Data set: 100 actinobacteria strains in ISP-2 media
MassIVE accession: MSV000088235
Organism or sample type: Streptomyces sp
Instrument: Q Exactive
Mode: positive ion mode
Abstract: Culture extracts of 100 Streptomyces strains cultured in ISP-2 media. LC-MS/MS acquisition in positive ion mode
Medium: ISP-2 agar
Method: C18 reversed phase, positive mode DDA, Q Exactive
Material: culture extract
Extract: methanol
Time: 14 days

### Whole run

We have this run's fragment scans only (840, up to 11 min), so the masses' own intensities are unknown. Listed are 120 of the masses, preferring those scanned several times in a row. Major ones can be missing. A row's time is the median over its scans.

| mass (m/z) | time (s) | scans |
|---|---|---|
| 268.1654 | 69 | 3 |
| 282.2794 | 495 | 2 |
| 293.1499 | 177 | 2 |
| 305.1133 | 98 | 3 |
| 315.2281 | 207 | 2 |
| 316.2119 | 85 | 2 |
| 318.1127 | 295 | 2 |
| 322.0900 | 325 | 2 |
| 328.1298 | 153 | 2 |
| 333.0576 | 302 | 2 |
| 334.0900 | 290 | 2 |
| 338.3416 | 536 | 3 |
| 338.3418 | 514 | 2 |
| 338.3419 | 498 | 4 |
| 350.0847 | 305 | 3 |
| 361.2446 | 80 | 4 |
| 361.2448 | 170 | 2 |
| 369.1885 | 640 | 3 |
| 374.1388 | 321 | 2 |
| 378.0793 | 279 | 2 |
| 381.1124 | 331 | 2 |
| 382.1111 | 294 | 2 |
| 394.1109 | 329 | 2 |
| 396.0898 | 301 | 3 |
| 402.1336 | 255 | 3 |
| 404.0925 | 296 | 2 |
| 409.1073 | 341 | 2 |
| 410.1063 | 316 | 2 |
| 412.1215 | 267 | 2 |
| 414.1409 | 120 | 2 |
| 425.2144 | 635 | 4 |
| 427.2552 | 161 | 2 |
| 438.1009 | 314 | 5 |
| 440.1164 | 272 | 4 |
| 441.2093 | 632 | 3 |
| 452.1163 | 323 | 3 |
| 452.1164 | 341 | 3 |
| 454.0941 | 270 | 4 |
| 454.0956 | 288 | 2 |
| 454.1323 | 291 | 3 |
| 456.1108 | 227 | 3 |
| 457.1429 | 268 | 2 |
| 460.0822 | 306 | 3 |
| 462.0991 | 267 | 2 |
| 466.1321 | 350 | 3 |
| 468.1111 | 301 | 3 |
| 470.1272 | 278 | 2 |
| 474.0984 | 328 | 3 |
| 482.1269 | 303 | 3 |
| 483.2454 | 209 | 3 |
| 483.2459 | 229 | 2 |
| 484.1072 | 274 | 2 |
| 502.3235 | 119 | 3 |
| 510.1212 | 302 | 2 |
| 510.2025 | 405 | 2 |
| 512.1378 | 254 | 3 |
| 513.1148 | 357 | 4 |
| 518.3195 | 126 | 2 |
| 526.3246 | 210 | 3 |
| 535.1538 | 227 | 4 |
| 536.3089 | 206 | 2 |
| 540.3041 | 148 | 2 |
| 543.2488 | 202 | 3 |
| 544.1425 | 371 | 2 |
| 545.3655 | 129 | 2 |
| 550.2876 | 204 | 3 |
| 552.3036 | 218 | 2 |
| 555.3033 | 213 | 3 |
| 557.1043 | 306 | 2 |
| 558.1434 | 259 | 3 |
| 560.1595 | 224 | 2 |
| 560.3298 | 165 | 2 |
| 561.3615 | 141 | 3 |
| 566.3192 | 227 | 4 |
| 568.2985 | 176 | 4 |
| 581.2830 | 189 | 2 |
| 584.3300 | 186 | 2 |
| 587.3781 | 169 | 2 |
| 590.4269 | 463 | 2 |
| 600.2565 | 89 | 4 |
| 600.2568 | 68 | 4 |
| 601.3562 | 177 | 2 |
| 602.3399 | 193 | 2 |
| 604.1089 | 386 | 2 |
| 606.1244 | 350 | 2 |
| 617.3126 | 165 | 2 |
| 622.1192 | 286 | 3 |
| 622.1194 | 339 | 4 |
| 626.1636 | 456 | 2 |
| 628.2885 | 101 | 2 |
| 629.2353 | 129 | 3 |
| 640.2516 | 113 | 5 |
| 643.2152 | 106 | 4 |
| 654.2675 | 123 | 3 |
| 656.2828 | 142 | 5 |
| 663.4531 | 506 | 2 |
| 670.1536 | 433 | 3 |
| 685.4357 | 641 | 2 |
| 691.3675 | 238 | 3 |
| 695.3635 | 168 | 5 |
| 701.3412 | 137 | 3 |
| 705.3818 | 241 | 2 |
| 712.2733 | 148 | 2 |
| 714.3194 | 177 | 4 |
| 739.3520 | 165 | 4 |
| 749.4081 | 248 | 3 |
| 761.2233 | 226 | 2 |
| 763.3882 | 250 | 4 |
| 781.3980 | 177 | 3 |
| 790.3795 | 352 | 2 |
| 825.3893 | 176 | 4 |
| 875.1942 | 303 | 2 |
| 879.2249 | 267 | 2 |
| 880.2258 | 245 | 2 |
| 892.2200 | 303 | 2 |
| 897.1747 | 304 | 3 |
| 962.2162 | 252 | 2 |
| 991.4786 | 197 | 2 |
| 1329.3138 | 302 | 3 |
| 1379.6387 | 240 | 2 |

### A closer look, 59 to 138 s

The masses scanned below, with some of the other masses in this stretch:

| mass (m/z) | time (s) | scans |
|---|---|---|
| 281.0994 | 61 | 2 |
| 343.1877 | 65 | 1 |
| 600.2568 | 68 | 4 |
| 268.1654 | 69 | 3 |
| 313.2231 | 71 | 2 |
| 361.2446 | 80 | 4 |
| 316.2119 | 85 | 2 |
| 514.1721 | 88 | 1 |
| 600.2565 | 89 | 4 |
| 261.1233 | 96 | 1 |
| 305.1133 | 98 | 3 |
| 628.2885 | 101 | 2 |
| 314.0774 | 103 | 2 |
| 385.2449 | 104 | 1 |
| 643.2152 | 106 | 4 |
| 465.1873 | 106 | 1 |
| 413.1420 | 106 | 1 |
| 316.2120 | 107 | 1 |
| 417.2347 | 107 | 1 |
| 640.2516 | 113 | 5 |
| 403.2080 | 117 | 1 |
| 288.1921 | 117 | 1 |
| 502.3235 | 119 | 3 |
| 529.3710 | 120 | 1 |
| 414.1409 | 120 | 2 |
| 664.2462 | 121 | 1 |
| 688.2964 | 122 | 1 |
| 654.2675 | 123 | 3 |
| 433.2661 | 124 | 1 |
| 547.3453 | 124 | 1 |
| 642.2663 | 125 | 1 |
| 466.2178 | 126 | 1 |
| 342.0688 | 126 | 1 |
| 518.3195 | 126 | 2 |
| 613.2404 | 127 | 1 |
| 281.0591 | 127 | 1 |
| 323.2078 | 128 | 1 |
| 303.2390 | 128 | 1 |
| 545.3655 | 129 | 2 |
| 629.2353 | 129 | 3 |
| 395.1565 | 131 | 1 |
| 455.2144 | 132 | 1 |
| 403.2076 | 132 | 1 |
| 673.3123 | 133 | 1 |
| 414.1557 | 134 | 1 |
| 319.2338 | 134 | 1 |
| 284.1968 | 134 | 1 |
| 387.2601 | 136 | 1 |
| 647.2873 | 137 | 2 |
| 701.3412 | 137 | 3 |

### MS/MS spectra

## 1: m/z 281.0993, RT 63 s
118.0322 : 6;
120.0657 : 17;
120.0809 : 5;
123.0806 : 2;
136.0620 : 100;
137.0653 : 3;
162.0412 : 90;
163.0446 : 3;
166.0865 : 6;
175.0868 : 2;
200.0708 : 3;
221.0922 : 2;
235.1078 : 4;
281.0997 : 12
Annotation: C10H13N6O4+; most likely C10H12N6O4 as [M+H]+. No structure assigned.
Peaks: 120.0657 C4H10NO3+; 136.0620 C5H6N5+; 162.0412 C6H4N5O+; 281.0997 precursor
Chance of each structure for C10H12N6O4 [M+H]+: 3-hydroxy-2-(7H-purin-6-ylcarbamoylamino)butanoic acid, CC(O)C(NC(=O)Nc1ncnc2nc[nH]c12)C(=O)O: 47%; other: 53%

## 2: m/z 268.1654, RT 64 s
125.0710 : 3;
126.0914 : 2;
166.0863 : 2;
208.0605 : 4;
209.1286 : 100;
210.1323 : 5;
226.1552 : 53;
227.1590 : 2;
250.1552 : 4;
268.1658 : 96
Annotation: C13H22N3O3+; most likely C13H21N3O3 as [M+H]+. No structure assigned.
Peaks: 209.1286 C11H17N2O2+; 226.1552 C11H20N3O2+; 268.1658 precursor
Chance of each structure for C13H21N3O3 [M+H]+: CC(=O)NCCCCC1NC(=O)C2CCCN2C1=O (in silico): 21%; other: 79%

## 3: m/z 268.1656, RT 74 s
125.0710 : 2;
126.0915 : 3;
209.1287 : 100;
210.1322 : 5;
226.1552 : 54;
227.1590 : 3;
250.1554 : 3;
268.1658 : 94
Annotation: Composition C13H22N3O3+; not identified further. Class: Carboxylic acids and derivatives.
Peaks: 209.1287 C11H17N2O2+; 226.1552 C11H20N3O2+; 268.1658 precursor

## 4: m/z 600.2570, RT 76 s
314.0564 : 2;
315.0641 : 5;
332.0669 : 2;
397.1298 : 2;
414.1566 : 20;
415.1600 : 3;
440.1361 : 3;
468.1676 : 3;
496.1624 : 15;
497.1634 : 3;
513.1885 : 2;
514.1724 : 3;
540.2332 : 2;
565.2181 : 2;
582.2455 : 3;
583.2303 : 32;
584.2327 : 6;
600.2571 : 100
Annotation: Formula C29H35F2N7O3S ([M+H]+), rings plus double bonds: 15. No structure assigned.
Peaks: 332.0669 C16H12F2N3OS+; 397.1298 C21H19F2N4S+; 440.1361 C22H20F2N5OS+; 468.1676 C24H24F2N5OS+; 496.1624 C25H24F2N5O2S+; 513.1885 C25H27F2N6O2S+; 514.1724 C25H26F2N5O3S+; 565.2181 C29H31F2N6O2S+; 582.2455 C29H34F2N7O2S+; 583.2303 C29H33F2N6O3S+; 600.2571 precursor

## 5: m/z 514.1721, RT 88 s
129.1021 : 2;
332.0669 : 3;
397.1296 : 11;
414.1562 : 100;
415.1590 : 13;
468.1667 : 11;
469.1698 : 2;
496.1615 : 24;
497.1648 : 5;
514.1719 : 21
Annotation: Mass differences fit H2O to 496.1615, CH2O2 to 468.1667. No formula scored well. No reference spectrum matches.

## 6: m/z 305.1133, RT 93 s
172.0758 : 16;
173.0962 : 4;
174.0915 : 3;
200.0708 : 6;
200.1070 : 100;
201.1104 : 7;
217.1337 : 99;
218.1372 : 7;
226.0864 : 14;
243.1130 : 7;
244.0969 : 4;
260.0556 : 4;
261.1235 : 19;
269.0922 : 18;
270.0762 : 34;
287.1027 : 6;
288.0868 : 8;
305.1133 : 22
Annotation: Composition C15H17N2O5+; not identified further.
Peaks: 172.0758 C11H10NO+; 173.0962 C12H13O+; 200.0708 C12H10NO2+; 200.1070 C13H14NO+; 217.1337 C13H17N2O+; 226.0864 C14H12NO2+; 243.1130 C14H15N2O2+; 261.1235 C14H17N2O3+; 269.0922 C15H13N2O3+; 270.0762 C15H12NO4+; 287.1027 C15H15N2O4+; 288.0868 C15H14NO5+; 305.1133 precursor

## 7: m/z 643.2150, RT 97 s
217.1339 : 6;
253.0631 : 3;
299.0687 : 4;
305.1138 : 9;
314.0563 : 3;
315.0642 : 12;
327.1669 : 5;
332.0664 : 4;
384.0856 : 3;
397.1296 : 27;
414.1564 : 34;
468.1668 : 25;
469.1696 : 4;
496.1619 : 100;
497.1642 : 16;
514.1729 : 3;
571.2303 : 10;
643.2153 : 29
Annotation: No formula scored well. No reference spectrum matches.

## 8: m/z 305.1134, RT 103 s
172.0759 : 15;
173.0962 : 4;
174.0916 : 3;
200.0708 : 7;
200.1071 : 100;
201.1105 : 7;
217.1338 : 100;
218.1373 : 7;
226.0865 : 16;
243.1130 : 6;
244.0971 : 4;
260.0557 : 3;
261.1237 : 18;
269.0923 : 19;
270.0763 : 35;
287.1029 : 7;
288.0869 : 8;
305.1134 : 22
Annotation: Composition C15H17N2O5+; not identified further.
Peaks: 172.0759 C11H10NO+; 200.0708 C12H10NO2+; 200.1071 C13H14NO+; 217.1338 C13H17N2O+; 226.0865 C14H12NO2+; 243.1130 C14H15N2O2+; 261.1237 C14H17N2O3+; 269.0923 C15H13N2O3+; 270.0763 C15H12NO4+; 287.1029 C15H15N2O4+; 288.0869 C15H14NO5+; 305.1134 precursor

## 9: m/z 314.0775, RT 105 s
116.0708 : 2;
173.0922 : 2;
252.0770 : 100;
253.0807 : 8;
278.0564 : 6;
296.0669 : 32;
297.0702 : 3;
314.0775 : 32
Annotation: C15H12N3O5+; most likely C15H11N3O5 as [M+H]+. No structure assigned.
Peaks: 252.0770 C14H10N3O2+; 278.0564 C15H8N3O3+; 296.0669 C15H10N3O4+; 314.0775 precursor

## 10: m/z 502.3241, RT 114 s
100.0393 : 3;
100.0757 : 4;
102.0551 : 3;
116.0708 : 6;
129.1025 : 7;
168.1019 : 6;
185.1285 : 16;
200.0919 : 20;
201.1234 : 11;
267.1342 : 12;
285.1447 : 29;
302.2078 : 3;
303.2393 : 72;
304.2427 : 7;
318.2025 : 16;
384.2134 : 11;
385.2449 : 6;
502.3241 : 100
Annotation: C23H44N5O7+; most likely C23H43N5O7 as [M+H]+. No structure assigned.
Peaks: 100.0393 C4H6NO2+; 100.0757 C5H10NO+; 102.0551 C4H8NO2+; 116.0708 C5H10NO2+; 129.1025 C6H13N2O+; 168.1019 C9H14NO2+; 185.1285 C9H17N2O2+; 200.0919 C9H14NO4+; 201.1234 C9H17N2O3+; 267.1342 C13H19N2O4+; 285.1447 C13H21N2O5+; 302.2078 C14H28N3O4+; 303.2393 C14H31N4O3+; 318.2025 C14H28N3O5+; 384.2134 C18H30N3O6+; 385.2449 C18H33N4O5+; 502.3241 precursor

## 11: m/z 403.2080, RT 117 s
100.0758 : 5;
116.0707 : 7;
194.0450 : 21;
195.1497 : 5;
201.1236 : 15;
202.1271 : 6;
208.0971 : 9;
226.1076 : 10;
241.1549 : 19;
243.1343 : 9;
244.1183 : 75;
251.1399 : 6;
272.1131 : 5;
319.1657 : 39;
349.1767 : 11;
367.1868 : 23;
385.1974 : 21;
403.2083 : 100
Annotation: C18H31N2O8+; most likely C18H30N2O8 as [M+H]+. No structure assigned.
Peaks: 100.0758 C5H10NO+; 116.0707 C5H10NO2+; 194.0450 C9H8NO4+; 195.1497 C11H19N2O+; 201.1236 C9H17N2O3+; 208.0971 C11H14NO3+; 226.1076 C11H16NO4+; 241.1549 C12H21N2O3+; 243.1343 C11H19N2O4+; 244.1183 C11H18NO5+; 251.1399 C13H19N2O3+; 272.1131 C12H18NO6+; 319.1657 C17H23N2O4+; 349.1767 C18H25N2O5+; 367.1868 C18H27N2O6+; 385.1974 C18H29N2O7+; 403.2083 precursor

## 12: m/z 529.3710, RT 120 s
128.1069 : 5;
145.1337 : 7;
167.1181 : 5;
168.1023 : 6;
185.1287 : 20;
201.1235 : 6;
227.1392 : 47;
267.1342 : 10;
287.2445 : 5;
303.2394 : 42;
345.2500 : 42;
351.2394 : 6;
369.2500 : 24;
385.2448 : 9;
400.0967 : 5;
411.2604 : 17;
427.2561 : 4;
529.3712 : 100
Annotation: C25H49N6O6+; most likely C25H48N6O6 as [M+H]+. No structure assigned.
Peaks: 128.1069 C7H14NO+; 145.1337 C7H17N2O+; 167.1181 C9H15N2O+; 168.1023 C9H14NO2+; 185.1287 C9H17N2O2+; 201.1235 C9H17N2O3+; 227.1392 C11H19N2O3+; 267.1342 C13H19N2O4+; 287.2445 C14H31N4O2+; 303.2394 C14H31N4O3+; 345.2500 C16H33N4O4+; 351.2394 C18H31N4O3+; 369.2500 C18H33N4O4+; 385.2448 C18H33N4O5+; 411.2604 C20H35N4O5+; 427.2561 C20H35N4O6+; 529.3712 precursor
Chance of each structure for C25H48N6O6 [M+H]+: CC(=O)NCCCCCNC(=O)CCC(=O)NCCCCCNC(=O)CCC(=O)N(O)CCCCCN (in silico): 5%; CC(=O)NCCCCCNC(=O)CCC(=O)N(O)CCCCCNC(=O)CCC(=O)NCCCCCN (in silico): 4%; CC(=O)NCCCCCNC(=O)CCC(=O)NCCCCCNC(=O)CCC(=O)NCCCCCNO: 3%; other: 88%

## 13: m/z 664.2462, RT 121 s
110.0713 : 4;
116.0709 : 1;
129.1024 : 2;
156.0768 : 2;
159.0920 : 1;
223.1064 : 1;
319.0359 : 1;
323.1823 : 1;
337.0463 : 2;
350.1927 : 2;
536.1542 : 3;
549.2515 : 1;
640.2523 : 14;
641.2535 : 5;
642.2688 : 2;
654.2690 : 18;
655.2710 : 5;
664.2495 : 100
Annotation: By mass alone: 159.0920 C10H11N2+, 156.0768 C6H10N3O2+, 129.1024 C6H13N2O+, 116.0709 C5H10NO2+, 110.0713 C5H8N3+. No formula scored well. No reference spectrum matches.

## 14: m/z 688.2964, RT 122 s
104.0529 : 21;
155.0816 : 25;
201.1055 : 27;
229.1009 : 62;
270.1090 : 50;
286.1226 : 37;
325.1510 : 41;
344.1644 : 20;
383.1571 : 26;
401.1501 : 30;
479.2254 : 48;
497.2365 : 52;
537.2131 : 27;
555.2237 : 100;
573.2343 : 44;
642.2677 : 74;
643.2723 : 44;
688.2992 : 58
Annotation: By mass alone: 155.0816 C7H11N2O2+. No formula scored well. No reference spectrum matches.

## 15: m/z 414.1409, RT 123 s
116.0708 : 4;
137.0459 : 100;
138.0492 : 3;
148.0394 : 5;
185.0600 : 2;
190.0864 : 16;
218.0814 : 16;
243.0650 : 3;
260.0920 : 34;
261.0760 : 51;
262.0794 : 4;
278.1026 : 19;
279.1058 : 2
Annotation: Likely metal adduct ion.

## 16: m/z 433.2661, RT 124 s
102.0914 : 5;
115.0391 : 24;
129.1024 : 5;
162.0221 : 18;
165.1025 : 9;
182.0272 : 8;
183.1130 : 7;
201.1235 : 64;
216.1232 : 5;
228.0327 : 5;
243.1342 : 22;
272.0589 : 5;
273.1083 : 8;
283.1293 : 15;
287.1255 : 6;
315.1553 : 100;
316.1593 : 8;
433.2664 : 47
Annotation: C19H37N4O7+; most likely C19H36N4O7 as [M+H]+. No structure assigned.
Peaks: 102.0914 C5H12NO+; 115.0391 C5H7O3+; 129.1024 C6H13N2O+; 165.1025 C9H13N2O+; 183.1130 C9H15N2O2+; 201.1235 C9H17N2O3+; 216.1232 C10H18NO4+; 243.1342 C11H19N2O4+; 273.1083 C11H17N2O6+; 315.1553 C14H23N2O6+; 433.2664 precursor

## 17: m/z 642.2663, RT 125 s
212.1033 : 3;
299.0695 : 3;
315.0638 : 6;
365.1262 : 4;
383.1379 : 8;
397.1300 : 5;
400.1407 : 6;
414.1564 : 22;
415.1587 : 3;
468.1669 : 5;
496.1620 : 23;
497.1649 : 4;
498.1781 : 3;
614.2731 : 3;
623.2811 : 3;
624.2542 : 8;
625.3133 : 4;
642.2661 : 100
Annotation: Formula only (level 4): ion C34H37FN7O3S+; adduct uncertain.
Peaks: 212.1033 C9H14N3O3+; 299.0695 C13H8FN6O2+; 365.1262 C14H19N7O3S+•; 383.1379 C22H17N5O2+•; 397.1300 C23H17N4O3+; 400.1407 C22H18N5O3+; 414.1564 C23H20N5O3+; 498.1781 C30H27FN2O2S+•; 614.2731 C33H37FN7O2S+; 624.2542 C34H35FN7O2S+; 642.2661 precursor

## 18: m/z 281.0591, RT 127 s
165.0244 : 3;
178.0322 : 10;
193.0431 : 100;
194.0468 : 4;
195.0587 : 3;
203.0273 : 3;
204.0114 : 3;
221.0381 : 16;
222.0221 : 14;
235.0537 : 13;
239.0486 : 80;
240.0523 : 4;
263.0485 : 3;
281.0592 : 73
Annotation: C12H13N2O4S+; most likely C12H12N2O4S as [M+H]+. No structure assigned.
Peaks: 178.0322 C9H8NOS+; 193.0431 C9H9N2OS+; 221.0381 C10H9N2O2S+; 222.0221 C10H8NO3S+; 235.0537 C11H11N2O2S+; 239.0486 C10H11N2O3S+; 281.0592 precursor
Chance of each structure for C12H12N2O4S [M+H]+: CC(=O)NC(Cc1cc(O)c2ncsc2c1)C(=O)O (in silico): 16%; CC(=O)NC(Cc1ccc(O)c2ncsc12)C(=O)O (in silico): 3%; other: 81%

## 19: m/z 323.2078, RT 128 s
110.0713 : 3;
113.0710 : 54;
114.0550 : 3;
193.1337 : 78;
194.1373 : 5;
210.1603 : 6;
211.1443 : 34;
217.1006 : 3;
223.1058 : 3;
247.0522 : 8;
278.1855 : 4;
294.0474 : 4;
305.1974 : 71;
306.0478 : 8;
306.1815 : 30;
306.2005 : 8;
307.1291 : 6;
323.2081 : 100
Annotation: C16H27N4O3+; most likely C16H26N4O3 as [M+H]+. No structure assigned.
Peaks: 113.0710 C5H9N2O+; 193.1337 C11H17N2O+; 210.1603 C11H20N3O+; 211.1443 C11H19N2O2+; 305.1974 C16H25N4O2+; 306.1815 C16H24N3O3+; 323.2081 precursor
Chance of each structure for C16H26N4O3 [M+H]+: 2,6-bis[(3R)-3-isocyanobutanamido]hexan-1-ol, [C-]#[N+]C(C)CC(=O)NCCCCC(CO)NC(=O)CC(C)[N+]#[C-]: 6%; CC(C#N)CC(=O)NCCCCC(CO)NC(=O)CC(C)C#N: 6%; other: 88%

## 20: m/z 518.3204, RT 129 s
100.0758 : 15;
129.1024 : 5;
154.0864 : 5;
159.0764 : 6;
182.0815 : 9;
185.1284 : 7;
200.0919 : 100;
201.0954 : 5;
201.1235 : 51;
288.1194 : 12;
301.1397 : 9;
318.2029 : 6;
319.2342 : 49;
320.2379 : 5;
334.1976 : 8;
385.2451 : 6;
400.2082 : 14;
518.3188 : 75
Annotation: C23H44N5O8+; most likely C23H43N5O8 as [M+H]+. No structure assigned.
Peaks: 100.0758 C5H10NO+; 129.1024 C6H13N2O+; 154.0864 C8H12NO2+; 159.0764 C6H11N2O3+; 182.0815 C9H12NO3+; 185.1284 C9H17N2O2+; 200.0919 C9H14NO4+; 201.1235 C9H17N2O3+; 288.1194 C11H18N3O6+; 301.1397 C13H21N2O6+; 318.2029 C14H28N3O5+; 319.2342 C14H31N4O4+; 334.1976 C14H28N3O6+; 385.2451 C18H33N4O5+; 400.2082 C18H30N3O7+; 518.3188 precursor
Chance of each structure for C23H43N5O8 [M+H]+: NCCCCCN(O)C(=O)CCC(=O)NCCCCCN(O)C(=O)CCC(=O)NCCCCC(=O)O (in silico): 9%; CC(C)C(NC(=O)CCC(=O)N(O)CCCCCNC(=O)CCC(=O)N(O)CCCCCN)C(=O)O (in silico): 8%; other: 83%

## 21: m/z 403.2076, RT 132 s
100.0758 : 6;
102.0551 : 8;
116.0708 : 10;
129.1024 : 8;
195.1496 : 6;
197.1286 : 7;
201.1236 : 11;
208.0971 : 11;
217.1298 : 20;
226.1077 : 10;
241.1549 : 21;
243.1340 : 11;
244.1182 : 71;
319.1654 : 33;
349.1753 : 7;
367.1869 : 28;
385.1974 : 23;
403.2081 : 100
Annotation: C18H31N2O8+; most likely C18H30N2O8 as [M+H]+. No structure assigned.
Peaks: 100.0758 C5H10NO+; 102.0551 C4H8NO2+; 116.0708 C5H10NO2+; 129.1024 C6H13N2O+; 195.1496 C11H19N2O+; 197.1286 C10H17N2O2+; 201.1236 C9H17N2O3+; 208.0971 C11H14NO3+; 226.1077 C11H16NO4+; 241.1549 C12H21N2O3+; 243.1340 C11H19N2O4+; 244.1182 C11H18NO5+; 319.1654 C17H23N2O4+; 349.1753 C18H25N2O5+; 367.1869 C18H27N2O6+; 385.1974 C18H29N2O7+; 403.2081 precursor

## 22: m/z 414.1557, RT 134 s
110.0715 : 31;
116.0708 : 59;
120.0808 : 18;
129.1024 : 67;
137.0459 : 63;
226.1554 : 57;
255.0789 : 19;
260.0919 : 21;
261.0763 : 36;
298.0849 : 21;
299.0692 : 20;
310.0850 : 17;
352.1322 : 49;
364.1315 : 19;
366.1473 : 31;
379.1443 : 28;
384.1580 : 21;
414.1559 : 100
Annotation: By mass alone: 137.0459 C5H5N4O+, 129.1024 C6H13N2O+, 120.0808 C8H10N+, 116.0708 C5H10NO2+, 110.0715 C5H8N3+. No formula scored well. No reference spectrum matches.

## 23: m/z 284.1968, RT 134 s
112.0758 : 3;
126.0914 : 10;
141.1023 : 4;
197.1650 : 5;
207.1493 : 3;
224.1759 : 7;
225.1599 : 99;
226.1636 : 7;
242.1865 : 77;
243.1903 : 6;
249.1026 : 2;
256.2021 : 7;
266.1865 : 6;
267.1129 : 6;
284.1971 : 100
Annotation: C14H26N3O3+; most likely C14H25N3O3 as [M+H]+. No structure assigned.
Peaks: 126.0914 C7H12NO+; 197.1650 C11H21N2O+; 224.1759 C12H22N3O+; 225.1599 C12H21N2O2+; 242.1865 C12H24N3O2+; 256.2021 C13H26N3O2+; 266.1865 C14H24N3O2+; 284.1971 precursor
Chance of each structure for C14H25N3O3 [M+H]+: CC(=O)NCCCCC1NC(=O)C(CC(C)C)NC1=O (in silico): 13%; other: 87%

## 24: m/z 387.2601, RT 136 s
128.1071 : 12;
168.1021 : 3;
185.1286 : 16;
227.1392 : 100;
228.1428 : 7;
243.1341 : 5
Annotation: C18H35N4O5+; most likely C18H34N4O5 as [M+H]+. No structure assigned. A better scan would help confirm this.
Peaks: 128.1071 C7H14NO+; 185.1286 C9H17N2O2+; 227.1392 C11H19N2O3+; 243.1341 C11H19N2O4+

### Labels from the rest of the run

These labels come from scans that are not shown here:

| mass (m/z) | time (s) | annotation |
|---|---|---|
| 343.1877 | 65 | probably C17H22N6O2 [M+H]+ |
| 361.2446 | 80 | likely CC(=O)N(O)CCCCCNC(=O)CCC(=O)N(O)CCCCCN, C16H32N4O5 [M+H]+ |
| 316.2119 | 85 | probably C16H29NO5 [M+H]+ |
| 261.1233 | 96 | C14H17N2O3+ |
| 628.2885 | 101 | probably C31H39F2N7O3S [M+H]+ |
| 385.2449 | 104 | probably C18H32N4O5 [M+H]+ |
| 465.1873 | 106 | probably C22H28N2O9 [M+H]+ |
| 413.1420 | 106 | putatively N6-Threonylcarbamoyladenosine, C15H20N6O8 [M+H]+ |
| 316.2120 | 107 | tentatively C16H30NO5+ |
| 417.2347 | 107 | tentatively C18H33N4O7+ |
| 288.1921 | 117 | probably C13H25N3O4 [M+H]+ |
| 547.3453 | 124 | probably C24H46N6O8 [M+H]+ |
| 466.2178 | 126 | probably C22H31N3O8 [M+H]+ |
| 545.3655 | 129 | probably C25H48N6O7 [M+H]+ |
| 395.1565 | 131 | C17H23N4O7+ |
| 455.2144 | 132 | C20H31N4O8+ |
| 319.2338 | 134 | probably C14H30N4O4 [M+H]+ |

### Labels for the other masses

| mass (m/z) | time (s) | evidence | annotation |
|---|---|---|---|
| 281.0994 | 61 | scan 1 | probably C10H12N6O4 [M+H]+ |
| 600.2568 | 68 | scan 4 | probably C29H35F2N7O3S [M+H]+ |
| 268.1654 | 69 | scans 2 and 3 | probably C13H21N3O3 [M+H]+ |
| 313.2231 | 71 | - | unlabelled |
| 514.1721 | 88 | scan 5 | unlabelled |
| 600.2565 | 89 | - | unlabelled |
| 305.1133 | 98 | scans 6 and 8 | C15H17N2O5+ |
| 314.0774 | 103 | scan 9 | probably C15H11N3O5 [M+H]+ |
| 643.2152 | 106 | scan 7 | unlabelled |
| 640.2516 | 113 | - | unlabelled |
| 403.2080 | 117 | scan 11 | probably C18H30N2O8 [M+H]+ |
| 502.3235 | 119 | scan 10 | probably C23H43N5O7 [M+H]+ |
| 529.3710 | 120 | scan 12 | probably C25H48N6O6 [M+H]+ |
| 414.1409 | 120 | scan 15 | probably a metal adduct ion |
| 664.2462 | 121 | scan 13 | unlabelled |
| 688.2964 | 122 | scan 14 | unlabelled |
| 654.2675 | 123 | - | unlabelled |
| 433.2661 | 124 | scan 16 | probably C19H36N4O7 [M+H]+ |
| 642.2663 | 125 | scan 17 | C34H37FN7O3S+ |
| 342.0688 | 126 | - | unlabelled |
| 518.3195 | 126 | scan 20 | probably C23H43N5O8 [M+H]+ |
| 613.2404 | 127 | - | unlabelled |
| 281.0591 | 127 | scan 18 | probably C12H12N2O4S [M+H]+ |
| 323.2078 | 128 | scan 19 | probably C16H26N4O3 [M+H]+ |
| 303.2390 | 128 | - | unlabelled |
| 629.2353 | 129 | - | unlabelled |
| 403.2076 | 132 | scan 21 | probably C18H30N2O8 [M+H]+ |
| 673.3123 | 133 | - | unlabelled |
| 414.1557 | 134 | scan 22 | unlabelled |
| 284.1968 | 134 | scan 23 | probably C14H25N3O3 [M+H]+ |
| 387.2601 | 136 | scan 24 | probably C18H34N4O5 [M+H]+ |
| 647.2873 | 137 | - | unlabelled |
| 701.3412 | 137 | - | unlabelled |